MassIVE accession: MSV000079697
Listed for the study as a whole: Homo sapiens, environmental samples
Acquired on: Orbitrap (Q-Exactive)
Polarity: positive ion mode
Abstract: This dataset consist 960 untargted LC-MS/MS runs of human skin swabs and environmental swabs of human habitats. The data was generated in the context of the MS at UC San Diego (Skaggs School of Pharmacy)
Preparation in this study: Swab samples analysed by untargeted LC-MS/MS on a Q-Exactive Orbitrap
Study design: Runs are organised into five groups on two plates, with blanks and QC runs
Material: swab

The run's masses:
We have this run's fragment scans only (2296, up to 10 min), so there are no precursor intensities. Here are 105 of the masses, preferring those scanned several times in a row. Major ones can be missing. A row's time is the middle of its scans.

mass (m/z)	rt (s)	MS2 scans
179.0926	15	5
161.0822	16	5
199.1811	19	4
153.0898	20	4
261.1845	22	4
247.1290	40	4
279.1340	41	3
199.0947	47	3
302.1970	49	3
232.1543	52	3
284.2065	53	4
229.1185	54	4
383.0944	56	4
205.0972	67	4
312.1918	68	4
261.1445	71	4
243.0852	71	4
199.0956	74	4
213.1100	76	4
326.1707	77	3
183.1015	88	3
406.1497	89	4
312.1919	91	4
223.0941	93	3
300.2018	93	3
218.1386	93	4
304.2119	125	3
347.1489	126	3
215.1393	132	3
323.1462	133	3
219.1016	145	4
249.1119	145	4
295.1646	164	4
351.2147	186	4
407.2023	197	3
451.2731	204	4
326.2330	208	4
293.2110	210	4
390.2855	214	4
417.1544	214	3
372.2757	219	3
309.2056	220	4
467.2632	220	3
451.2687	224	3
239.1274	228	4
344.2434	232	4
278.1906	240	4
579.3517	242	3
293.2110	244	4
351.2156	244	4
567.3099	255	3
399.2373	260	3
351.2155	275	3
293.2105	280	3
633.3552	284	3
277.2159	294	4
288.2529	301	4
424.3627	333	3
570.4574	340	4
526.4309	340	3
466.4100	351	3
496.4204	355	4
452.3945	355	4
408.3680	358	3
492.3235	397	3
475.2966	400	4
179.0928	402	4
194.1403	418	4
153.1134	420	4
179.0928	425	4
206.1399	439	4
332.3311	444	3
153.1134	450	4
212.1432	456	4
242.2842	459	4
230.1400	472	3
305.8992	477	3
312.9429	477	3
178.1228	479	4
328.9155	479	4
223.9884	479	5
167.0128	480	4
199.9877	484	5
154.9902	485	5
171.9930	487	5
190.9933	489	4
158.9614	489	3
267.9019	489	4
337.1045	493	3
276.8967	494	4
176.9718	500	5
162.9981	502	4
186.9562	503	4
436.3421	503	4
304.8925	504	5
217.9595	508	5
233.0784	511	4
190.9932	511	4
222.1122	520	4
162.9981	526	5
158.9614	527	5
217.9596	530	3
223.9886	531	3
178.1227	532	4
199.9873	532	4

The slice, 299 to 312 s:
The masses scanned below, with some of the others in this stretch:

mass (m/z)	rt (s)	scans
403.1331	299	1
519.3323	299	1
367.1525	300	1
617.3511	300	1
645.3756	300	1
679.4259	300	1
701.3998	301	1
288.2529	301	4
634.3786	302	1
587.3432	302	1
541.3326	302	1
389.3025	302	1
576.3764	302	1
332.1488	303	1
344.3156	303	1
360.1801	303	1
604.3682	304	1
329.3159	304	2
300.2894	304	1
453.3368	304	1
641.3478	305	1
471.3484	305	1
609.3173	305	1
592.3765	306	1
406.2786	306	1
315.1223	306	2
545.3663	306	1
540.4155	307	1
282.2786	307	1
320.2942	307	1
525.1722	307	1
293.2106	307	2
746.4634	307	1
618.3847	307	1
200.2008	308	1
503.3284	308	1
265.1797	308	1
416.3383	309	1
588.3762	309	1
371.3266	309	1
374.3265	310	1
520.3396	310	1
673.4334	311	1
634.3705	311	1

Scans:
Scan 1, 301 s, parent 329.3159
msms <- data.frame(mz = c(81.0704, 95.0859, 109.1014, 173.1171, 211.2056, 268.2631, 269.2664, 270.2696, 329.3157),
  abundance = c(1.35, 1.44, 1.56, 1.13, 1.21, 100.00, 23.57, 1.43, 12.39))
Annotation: Likely N,N-dimethyl-3-(tetradecanoylamino)propan-1-amine oxide, CCCCCCCCCCCCCC(=O)NCCC[N+](C)(C)[O-] or a close isomer (C19H40N2O2, [M+H]+). Estimated probability 0.72. Class: Fatty Acyls.
Fragment ions:
  329.3157 C19H41N2O2+ precursor
  268.2631 C17H34NO+ loss of C2H7NO

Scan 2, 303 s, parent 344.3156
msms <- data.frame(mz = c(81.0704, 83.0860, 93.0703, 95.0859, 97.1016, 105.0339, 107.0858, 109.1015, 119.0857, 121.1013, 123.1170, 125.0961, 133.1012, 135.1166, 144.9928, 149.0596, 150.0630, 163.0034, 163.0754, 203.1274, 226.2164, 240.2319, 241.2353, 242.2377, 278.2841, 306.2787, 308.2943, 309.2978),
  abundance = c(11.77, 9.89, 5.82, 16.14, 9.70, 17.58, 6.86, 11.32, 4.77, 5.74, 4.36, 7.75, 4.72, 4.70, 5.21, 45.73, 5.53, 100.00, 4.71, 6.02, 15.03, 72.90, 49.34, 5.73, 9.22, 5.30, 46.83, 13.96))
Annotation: C20H42NO3+; most likely C20H41NO3 as [M+H]+. No structure assigned.

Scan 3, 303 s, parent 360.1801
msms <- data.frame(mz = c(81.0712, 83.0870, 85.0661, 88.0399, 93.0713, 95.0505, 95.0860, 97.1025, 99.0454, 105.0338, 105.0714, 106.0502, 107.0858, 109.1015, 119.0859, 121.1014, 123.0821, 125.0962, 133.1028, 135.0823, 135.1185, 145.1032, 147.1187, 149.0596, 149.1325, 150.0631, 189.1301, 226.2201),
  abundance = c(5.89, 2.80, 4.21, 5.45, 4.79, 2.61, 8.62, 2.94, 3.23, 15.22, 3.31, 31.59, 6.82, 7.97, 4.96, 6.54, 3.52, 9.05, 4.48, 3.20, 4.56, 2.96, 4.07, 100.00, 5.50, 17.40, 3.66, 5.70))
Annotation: Ion formula probably C20H26NO5+. A better scan would help confirm this. Estimated probability 0.74.
Fragment ions:
  149.1325 C11H17+
  149.0596 C9H9O2+
  125.0962 C8H13O+
  121.1014 C9H13+
  119.0859 C9H11+
  109.1015 C8H13+
  107.0858 C8H11+
  105.0338 C7H5O+
  95.0860 C7H11+

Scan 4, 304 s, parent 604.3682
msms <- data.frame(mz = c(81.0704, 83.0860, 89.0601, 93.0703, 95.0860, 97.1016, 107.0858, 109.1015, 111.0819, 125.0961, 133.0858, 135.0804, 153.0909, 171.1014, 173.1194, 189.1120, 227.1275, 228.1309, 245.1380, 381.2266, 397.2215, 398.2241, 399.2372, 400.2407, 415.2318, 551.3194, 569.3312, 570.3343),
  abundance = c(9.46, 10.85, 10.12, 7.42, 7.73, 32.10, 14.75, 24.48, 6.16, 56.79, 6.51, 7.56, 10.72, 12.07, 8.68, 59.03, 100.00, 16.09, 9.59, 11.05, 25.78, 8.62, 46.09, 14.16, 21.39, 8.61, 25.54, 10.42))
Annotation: Ion formula probably C30H54NO11+.
Fragment ions:
  569.3312 C30H49O10+ loss of H2O + NH3
  551.3194 C30H47O9+ loss of 2 H2O + NH3
  415.2318 C21H35O8+ loss of C9H19NO3
  399.2372 C21H35O7+
  397.2215 C21H33O7+
  381.2266 C21H33O6+
  245.1380 C12H21O5+
  227.1275 C12H19O4+
  189.1120 C9H17O4+
  171.1014 C9H15O3+
  153.0909 C9H13O2+
  135.0804 C9H11O+
  133.0858 C6H13O3+
  125.0961 C8H13O+
  109.1015 C8H13+
  107.0858 C8H11+
  97.1016 C7H13+
  95.0860 C7H11+
  93.0703 C7H9+
  89.0601 C4H9O2+
  83.0860 C6H11+
  81.0704 C6H9+

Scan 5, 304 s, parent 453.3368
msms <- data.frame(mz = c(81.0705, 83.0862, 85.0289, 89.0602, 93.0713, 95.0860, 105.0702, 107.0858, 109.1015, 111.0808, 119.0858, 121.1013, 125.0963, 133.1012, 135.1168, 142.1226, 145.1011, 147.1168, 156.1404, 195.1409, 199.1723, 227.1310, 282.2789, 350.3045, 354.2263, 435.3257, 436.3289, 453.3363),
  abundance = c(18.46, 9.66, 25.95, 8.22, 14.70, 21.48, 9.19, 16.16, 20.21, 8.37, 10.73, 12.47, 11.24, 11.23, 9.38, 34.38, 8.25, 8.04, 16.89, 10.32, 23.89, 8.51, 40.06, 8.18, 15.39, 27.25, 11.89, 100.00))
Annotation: Composition C30H45O3+; not identified further. Estimated probability 0.95.
Fragment ions:
  453.3363 C30H45O3+ precursor
  435.3257 C30H43O2+ loss of H2O
  147.1168 C11H15+
  145.1011 C11H13+
  135.1168 C10H15+
  133.1012 C10H13+
  125.0963 C8H13O+
  121.1013 C9H13+
  119.0858 C9H11+
  111.0808 C7H11O+
  109.1015 C8H13+
  107.0858 C8H11+
  105.0702 C8H9+
  95.0860 C7H11+
  85.0289 C4H5O2+
  83.0862 C6H11+
  81.0705 C6H9+

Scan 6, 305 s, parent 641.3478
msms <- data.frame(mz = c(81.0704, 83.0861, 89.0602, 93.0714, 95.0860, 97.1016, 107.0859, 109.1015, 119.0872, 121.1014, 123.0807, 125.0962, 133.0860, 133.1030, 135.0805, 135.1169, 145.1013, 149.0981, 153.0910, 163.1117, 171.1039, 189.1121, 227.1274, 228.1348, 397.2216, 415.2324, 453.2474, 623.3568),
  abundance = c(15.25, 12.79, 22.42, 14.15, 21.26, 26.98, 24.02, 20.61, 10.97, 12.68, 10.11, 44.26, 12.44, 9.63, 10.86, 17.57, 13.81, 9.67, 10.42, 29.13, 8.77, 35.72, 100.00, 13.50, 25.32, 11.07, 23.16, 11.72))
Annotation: Fragments with one fitting formula: 145.1013 C11H13+, 135.1169 C10H15+, 135.0805 C9H11O+, 133.0860 C6H13O3+, 125.0962 C8H13O+, 123.0807 C8H11O+, 121.1014 C9H13+, 109.1015 C8H13+, 107.0859 C8H11+, 97.1016 C7H13+, 95.0860 C7H11+, 89.0602 C4H9O2+, 83.0861 C6H11+, 81.0704 C6H9+.

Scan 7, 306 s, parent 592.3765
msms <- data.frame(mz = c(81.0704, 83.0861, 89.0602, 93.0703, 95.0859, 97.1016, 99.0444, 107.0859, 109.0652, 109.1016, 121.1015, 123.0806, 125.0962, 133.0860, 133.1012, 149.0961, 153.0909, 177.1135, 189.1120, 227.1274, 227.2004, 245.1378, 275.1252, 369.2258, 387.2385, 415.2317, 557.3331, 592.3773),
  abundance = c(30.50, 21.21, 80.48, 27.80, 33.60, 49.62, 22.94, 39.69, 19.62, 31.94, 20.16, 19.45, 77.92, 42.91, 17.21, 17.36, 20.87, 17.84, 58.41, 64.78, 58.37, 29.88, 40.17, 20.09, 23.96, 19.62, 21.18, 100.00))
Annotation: Fragments with one fitting formula: 149.0961 C10H13O+, 133.1012 C10H13+, 133.0860 C6H13O3+, 125.0962 C8H13O+, 123.0806 C8H11O+, 121.1015 C9H13+, 109.1016 C8H13+, 109.0652 C7H9O+, 107.0859 C8H11+, 99.0444 C5H7O2+, 97.1016 C7H13+, 95.0859 C7H11+, 93.0703 C7H9+, 89.0602 C4H9O2+, 83.0861 C6H11+, 81.0704 C6H9+.

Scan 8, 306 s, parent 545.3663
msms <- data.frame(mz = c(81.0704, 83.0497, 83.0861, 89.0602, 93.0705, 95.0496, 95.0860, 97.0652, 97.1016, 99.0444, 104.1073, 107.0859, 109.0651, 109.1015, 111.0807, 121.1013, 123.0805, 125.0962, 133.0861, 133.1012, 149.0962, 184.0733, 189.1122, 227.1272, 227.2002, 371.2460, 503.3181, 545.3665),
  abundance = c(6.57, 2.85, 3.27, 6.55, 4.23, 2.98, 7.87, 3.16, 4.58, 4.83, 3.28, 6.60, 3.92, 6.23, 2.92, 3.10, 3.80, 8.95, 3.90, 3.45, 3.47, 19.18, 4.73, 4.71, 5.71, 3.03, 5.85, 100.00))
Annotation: Fragments with one fitting formula: 149.0962 C10H13O+, 133.1012 C10H13+, 133.0861 C6H13O3+, 125.0962 C8H13O+, 123.0805 C8H11O+, 121.1013 C9H13+, 111.0807 C7H11O+, 109.1015 C8H13+, 109.0651 C7H9O+, 107.0859 C8H11+, 104.1073 C5H14NO+, 99.0444 C5H7O2+, 97.1016 C7H13+, 97.0652 C6H9O+, 95.0860 C7H11+, 95.0496 C6H7O+, 93.0705 C7H9+, 89.0602 C4H9O2+, 83.0861 C6H11+, 83.0497 C5H7O+, 81.0704 C6H9+.

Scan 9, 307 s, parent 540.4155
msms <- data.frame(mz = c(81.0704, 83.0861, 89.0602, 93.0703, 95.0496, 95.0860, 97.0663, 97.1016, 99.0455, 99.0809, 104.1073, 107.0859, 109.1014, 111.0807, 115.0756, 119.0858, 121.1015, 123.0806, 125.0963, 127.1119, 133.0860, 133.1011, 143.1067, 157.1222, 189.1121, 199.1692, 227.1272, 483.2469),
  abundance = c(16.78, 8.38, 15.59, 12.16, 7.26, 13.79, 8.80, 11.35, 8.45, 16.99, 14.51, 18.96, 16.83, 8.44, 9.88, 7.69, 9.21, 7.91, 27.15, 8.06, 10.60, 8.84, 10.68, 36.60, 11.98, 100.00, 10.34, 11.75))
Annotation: Fragments with one fitting formula: 143.1067 C8H15O2+, 133.1011 C10H13+, 133.0860 C6H13O3+, 127.1119 C8H15O+, 125.0963 C8H13O+, 123.0806 C8H11O+, 121.1015 C9H13+, 119.0858 C9H11+, 115.0756 C6H11O2+, 111.0807 C7H11O+, 109.1014 C8H13+, 107.0859 C8H11+, 104.1073 C5H14NO+, 99.0809 C6H11O+, 97.1016 C7H13+, 95.0860 C7H11+, 95.0496 C6H7O+, 93.0703 C7H9+, 89.0602 C4H9O2+, 83.0861 C6H11+, 81.0704 C6H9+.

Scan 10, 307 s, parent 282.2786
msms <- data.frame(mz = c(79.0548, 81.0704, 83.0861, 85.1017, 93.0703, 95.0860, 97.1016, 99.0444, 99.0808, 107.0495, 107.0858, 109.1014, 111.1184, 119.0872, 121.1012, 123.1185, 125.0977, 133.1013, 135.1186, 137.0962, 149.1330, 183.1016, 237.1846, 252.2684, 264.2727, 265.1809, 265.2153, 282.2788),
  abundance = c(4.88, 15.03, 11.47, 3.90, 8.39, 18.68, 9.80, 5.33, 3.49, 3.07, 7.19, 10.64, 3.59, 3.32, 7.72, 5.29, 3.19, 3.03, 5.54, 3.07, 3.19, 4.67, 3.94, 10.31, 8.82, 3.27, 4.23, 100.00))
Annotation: Composition C18H36NO+; not identified further. Estimated probability 1.00.
Fragment ions:
  282.2788 C18H36NO+ precursor
  252.2684 C17H34N+ loss of CH2O
  149.1330 C11H17+
  137.0962 C9H13O+
  133.1013 C10H13+
  121.1012 C9H13+
  109.1014 C8H13+ loss of C10H23NO
  107.0858 C8H11+
  99.0808 C6H11O+ loss of C12H25N
  97.1016 C7H13+ loss of C11H23NO
  95.0860 C7H11+ loss of C11H25NO
  93.0703 C7H9+
  85.1017 C6H13+ loss of C12H23NO
  83.0861 C6H11+ loss of C12H25NO
  81.0704 C6H9+
  79.0548 C6H7+

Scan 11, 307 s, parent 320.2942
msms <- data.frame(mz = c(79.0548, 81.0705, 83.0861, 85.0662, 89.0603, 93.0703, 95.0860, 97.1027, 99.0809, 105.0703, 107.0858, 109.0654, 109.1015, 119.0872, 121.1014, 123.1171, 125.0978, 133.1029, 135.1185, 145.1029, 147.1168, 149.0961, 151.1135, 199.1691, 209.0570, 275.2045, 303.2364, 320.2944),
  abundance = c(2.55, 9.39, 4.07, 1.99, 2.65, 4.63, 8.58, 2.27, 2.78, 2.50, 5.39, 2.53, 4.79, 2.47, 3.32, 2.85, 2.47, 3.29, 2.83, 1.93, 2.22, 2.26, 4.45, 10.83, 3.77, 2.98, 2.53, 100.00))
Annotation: Ion formula probably C21H38NO+. A better scan would help confirm this.

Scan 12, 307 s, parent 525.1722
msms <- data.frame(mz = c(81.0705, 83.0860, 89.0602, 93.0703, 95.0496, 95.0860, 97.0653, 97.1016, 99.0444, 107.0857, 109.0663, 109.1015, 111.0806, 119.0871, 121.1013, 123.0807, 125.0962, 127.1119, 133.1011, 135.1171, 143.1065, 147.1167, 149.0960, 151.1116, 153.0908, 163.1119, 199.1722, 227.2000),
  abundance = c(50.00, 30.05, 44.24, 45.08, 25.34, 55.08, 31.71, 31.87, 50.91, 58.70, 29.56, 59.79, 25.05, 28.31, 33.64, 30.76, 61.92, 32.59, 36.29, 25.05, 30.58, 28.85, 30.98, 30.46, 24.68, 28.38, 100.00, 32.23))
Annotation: C26H30NaO10+; most likely C26H30O10 as [M+Na]+. No structure assigned. This ion alone may not settle the call. Estimated probability 0.73.
Fragment ions:
  163.1119 C11H15O+
  153.0908 C9H13O2+
  151.1116 C10H15O+
  149.0960 C10H13O+
  147.1167 C11H15+
  143.1065 C8H15O2+
  135.1171 C10H15+
  133.1011 C10H13+
  127.1119 C8H15O+
  125.0962 C8H13O+
  123.0807 C8H11O+
  121.1013 C9H13+
  111.0806 C7H11O+
  109.1015 C8H13+
  107.0857 C8H11+
  99.0444 C5H7O2+
  97.1016 C7H13+
  97.0653 C6H9O+
  95.0860 C7H11+
  95.0496 C6H7O+
  93.0703 C7H9+
  89.0602 C4H9O2+
  83.0860 C6H11+
  81.0705 C6H9+

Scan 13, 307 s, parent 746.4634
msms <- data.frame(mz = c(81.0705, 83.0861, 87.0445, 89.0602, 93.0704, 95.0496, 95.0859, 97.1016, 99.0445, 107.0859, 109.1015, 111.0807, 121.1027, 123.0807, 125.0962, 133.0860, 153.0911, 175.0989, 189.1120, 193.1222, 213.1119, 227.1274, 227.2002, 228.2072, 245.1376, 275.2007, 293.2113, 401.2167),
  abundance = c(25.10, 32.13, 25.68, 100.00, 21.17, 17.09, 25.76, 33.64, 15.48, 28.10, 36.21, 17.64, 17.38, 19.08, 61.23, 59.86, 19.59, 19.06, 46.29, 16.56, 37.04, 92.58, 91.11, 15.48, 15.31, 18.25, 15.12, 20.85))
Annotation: Fragments with one fitting formula: 133.0860 C6H13O3+, 125.0962 C8H13O+, 123.0807 C8H11O+, 111.0807 C7H11O+, 109.1015 C8H13+, 107.0859 C8H11+, 99.0445 C5H7O2+, 97.1016 C7H13+, 95.0859 C7H11+, 95.0496 C6H7O+, 93.0704 C7H9+, 89.0602 C4H9O2+, 87.0445 C4H7O2+, 83.0861 C6H11+, 81.0705 C6H9+.

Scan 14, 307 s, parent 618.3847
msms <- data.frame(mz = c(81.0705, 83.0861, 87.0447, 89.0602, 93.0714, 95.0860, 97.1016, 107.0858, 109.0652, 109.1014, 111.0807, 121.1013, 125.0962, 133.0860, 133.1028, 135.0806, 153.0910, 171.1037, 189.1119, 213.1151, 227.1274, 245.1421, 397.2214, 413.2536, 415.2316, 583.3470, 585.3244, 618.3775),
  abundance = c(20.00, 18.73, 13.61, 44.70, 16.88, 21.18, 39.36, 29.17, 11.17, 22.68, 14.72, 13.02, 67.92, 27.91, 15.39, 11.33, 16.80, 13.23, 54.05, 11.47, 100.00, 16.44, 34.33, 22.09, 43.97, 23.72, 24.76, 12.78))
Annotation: Ion formula probably C31H56NO11+.
Fragment ions:
  583.3470 C31H51O10+ loss of H2O + NH3
  415.2316 C21H35O8+
  413.2536 C22H37O7+
  397.2214 C21H33O7+
  245.1421 C15H19NO2+•
  227.1274 C12H19O4+
  213.1151 C14H15NO+•
  189.1119 C9H17O4+
  171.1037 C12H13N+•
  153.0910 C9H13O2+
  135.0806 C9H11O+
  133.0860 C6H13O3+
  125.0962 C8H13O+
  121.1013 C9H13+
  111.0807 C7H11O+
  109.1014 C8H13+
  109.0652 C7H9O+
  107.0858 C8H11+
  97.1016 C7H13+
  95.0860 C7H11+
  89.0602 C4H9O2+
  87.0447 C4H7O2+
  83.0861 C6H11+
  81.0705 C6H9+

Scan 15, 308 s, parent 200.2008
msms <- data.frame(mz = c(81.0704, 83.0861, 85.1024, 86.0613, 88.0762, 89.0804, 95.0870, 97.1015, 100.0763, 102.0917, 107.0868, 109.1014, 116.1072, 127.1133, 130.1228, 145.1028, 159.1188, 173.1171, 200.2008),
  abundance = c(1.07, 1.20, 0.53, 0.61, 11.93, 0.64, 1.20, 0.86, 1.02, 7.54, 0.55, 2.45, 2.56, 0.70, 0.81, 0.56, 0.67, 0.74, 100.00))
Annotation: Likely Dodecanamide, CCCCCCCCCCCC(N)=O or a close isomer (C12H25NO, [M+H]+). Estimated probability 0.74.
Fragment ions:
  200.2008 C12H26NO+ precursor
  130.1228 C7H16NO+ loss of C5H10
  116.1072 C6H14NO+ loss of C6H12
  109.1014 C8H13+
  102.0917 C5H12NO+ loss of C7H14
  100.0763 C5H10NO+ loss of C7H16
  97.1015 C7H13+ loss of C5H13NO
  88.0762 C4H10NO+ loss of C8H16
  83.0861 C6H11+ loss of C6H15NO
  81.0704 C6H9+

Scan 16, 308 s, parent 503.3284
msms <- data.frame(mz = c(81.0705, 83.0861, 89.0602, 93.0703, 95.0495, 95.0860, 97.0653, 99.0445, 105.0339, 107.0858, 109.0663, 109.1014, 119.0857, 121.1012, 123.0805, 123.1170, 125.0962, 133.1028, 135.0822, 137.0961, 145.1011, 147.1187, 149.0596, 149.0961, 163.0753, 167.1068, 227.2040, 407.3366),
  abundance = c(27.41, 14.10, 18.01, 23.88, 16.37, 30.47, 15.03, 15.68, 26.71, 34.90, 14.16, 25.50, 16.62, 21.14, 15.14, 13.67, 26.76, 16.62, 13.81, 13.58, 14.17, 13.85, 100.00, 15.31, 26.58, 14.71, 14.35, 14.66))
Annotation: Fragments with one fitting formula: 145.1011 C11H13+, 125.0962 C8H13O+, 123.1170 C9H15+, 123.0805 C8H11O+, 121.1012 C9H13+, 119.0857 C9H11+, 109.1014 C8H13+, 107.0858 C8H11+, 99.0445 C5H7O2+, 97.0653 C6H9O+, 95.0860 C7H11+, 95.0495 C6H7O+, 93.0703 C7H9+, 89.0602 C4H9O2+, 83.0861 C6H11+, 81.0705 C6H9+.

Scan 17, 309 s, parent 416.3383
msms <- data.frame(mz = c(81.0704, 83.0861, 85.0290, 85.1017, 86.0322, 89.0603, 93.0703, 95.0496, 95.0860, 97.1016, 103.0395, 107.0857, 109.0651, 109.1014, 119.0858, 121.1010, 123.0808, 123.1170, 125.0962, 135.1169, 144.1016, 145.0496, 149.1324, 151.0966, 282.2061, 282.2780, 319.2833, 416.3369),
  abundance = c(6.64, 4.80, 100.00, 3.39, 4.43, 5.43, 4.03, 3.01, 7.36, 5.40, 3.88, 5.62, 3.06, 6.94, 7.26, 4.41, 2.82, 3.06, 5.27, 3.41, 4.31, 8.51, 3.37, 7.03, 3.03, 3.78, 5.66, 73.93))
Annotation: Level 3: CAR 16:0;O | C23H45NO5 | [M+H]+.
Fragment ions:
  416.3369 C23H46NO5+ precursor
  319.2833 C18H39O4+ loss of C5H7NO
  151.0966 C6H15O4+
  145.0496 C6H9O4+
  144.1016 C7H14NO2+
  125.0962 C8H13O+
  121.1010 C9H13+
  119.0858 C9H11+
  109.1014 C8H13+
  107.0857 C8H11+
  97.1016 C7H13+
  95.0860 C7H11+
  93.0703 C7H9+
  85.0290 C4H5O2+
  83.0861 C6H11+
  81.0704 C6H9+

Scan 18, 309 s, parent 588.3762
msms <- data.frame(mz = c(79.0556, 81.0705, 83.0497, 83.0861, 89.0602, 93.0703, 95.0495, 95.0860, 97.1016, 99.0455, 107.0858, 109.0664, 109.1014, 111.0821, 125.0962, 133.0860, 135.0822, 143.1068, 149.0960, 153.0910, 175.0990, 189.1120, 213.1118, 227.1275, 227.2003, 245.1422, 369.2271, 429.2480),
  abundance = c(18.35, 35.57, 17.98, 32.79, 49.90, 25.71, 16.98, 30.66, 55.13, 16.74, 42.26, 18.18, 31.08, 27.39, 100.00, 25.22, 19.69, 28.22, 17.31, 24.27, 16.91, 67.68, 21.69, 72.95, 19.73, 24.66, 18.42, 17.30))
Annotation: Ion formula probably C30H54NO10+. The call may need more than this one scan. Estimated probability 0.56.
Fragment ions:
  429.2480 C22H37O8+ loss of C8H17NO2
  369.2271 C20H33O6+
  245.1422 C15H19NO2+•
  227.2003 C14H27O2+
  227.1275 C12H19O4+
  213.1118 C11H17O4+
  189.1120 C9H17O4+
  175.0990 C11H13NO+•
  153.0910 C9H13O2+
  149.0960 C10H13O+
  143.1068 C8H15O2+
  133.0860 C6H13O3+
  125.0962 C8H13O+
  109.1014 C8H13+
  107.0858 C8H11+
  97.1016 C7H13+
  95.0860 C7H11+
  95.0495 C6H7O+
  93.0703 C7H9+
  89.0602 C4H9O2+
  83.0861 C6H11+
  83.0497 C5H7O+
  81.0705 C6H9+

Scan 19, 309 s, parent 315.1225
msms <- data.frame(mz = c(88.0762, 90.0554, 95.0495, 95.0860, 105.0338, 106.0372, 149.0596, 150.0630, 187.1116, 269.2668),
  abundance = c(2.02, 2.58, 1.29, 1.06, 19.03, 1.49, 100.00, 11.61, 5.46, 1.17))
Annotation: Likely Diethylene glycol dibenzoate, O=C(OCCOCCOC(=O)c1ccccc1)c1ccccc1 or a close isomer (C18H18O5, [M+H]+). Estimated probability 0.89.
Structure candidates for C18H18O5 [M+H]+, most likely first:
  42% Diethylene glycol dibenzoate, O=C(OCCOCCOC(=O)c1ccccc1)c1ccccc1
  58% something else
Fragment ions:
  187.1116 C13H15O+ loss of C5H4O4
  149.0596 C9H9O2+ loss of C9H10O3
  105.0338 C7H5O+

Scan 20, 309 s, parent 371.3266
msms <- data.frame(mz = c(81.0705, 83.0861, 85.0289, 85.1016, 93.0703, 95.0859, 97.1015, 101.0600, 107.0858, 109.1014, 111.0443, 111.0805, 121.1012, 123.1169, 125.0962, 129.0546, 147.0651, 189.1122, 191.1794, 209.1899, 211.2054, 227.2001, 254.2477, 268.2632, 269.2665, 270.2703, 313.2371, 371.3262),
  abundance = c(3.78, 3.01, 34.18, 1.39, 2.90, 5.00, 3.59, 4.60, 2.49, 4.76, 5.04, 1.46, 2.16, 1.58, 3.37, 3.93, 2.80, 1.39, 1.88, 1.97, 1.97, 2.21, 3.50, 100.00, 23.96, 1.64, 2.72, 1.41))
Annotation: Ion formula probably C21H43N2O3+. Estimated probability 0.81.
Fragment ions:
  371.3262 C21H43N2O3+ precursor
  268.2632 C17H34NO+ loss of C4H9NO2
  111.0443 C6H7O2+
  109.1014 C8H13+
  101.0600 C5H9O2+
  95.0859 C7H11+
  85.0289 C4H5O2+

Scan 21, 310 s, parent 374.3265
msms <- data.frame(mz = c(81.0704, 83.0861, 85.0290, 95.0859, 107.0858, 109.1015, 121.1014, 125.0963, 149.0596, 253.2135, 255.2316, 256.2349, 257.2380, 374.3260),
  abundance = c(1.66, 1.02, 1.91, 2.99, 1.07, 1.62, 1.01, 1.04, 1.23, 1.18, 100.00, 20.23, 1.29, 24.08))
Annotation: Likely bis(2-hydroxyethyl)-methyl-(2-tetradecanoyloxyethyl)azanium, CCCCCCCCCCCCCC(=O)OCC[N+](C)(CCO)CCO or a close isomer (C21H44NO4, [M]+). Estimated probability 0.73.
Fragment ions:
  374.3260 C21H44NO4+ precursor
  255.2316 C16H31O2+ loss of C5H13NO2

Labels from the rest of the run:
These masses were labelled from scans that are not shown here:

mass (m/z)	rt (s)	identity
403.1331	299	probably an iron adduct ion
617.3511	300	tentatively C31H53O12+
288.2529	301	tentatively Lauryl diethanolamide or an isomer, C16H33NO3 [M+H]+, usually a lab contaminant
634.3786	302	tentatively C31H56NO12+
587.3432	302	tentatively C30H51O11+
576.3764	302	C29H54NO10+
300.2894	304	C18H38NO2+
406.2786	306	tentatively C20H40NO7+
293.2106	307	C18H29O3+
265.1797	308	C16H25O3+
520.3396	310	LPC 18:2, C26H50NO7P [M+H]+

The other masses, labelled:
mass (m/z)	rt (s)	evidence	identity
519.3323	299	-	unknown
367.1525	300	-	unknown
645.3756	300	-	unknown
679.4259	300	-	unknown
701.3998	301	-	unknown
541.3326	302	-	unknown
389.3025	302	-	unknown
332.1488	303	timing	probably [M+NH4]+ of the molecule that gives 315.1223 (likely Diethylene glycol dibenzoate or an isomer), usually a lab contaminant
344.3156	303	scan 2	probably C20H41NO3 [M+H]+
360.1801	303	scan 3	tentatively C20H26NO5+
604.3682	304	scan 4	tentatively C30H54NO11+
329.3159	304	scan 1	likely N,N-dimethyl-3-(tetradecanoylamino)propan-1-amine oxide or an isomer, C19H40N2O2 [M+H]+, usually a lab contaminant
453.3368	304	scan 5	C30H45O3+
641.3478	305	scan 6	unknown
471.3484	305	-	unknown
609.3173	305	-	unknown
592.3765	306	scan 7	unknown
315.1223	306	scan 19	likely Diethylene glycol dibenzoate or an isomer, C18H18O5 [M+H]+, usually a lab contaminant
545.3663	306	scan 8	unknown
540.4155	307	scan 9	unknown
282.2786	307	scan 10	C18H36NO+
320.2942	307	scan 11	tentatively C21H38NO+
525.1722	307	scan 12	probably C26H30O10 [M+Na]+
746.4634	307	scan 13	unknown
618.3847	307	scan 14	tentatively C31H56NO11+
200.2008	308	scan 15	likely Dodecanamide or an isomer, C12H25NO [M+H]+, usually a lab contaminant
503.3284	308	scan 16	unknown
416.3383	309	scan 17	CAR 16:0;O, C23H45NO5 [M+H]+
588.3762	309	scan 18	tentatively C30H54NO10+
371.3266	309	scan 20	tentatively C21H43N2O3+
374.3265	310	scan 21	likely bis(2-hydroxyethyl)-methyl-(2-tetradecanoyloxyethyl)azanium or an isomer, C21H44NO4 [M]+, usually a lab contaminant
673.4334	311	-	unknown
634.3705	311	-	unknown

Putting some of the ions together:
- At 306 s, 2 masses probably come from one molecule, likely Diethylene glycol dibenzoate or an isomer (C18H18O5), usually a lab contaminant: 315.1223 [M+H]+ and 332.1488 [M+NH4]+.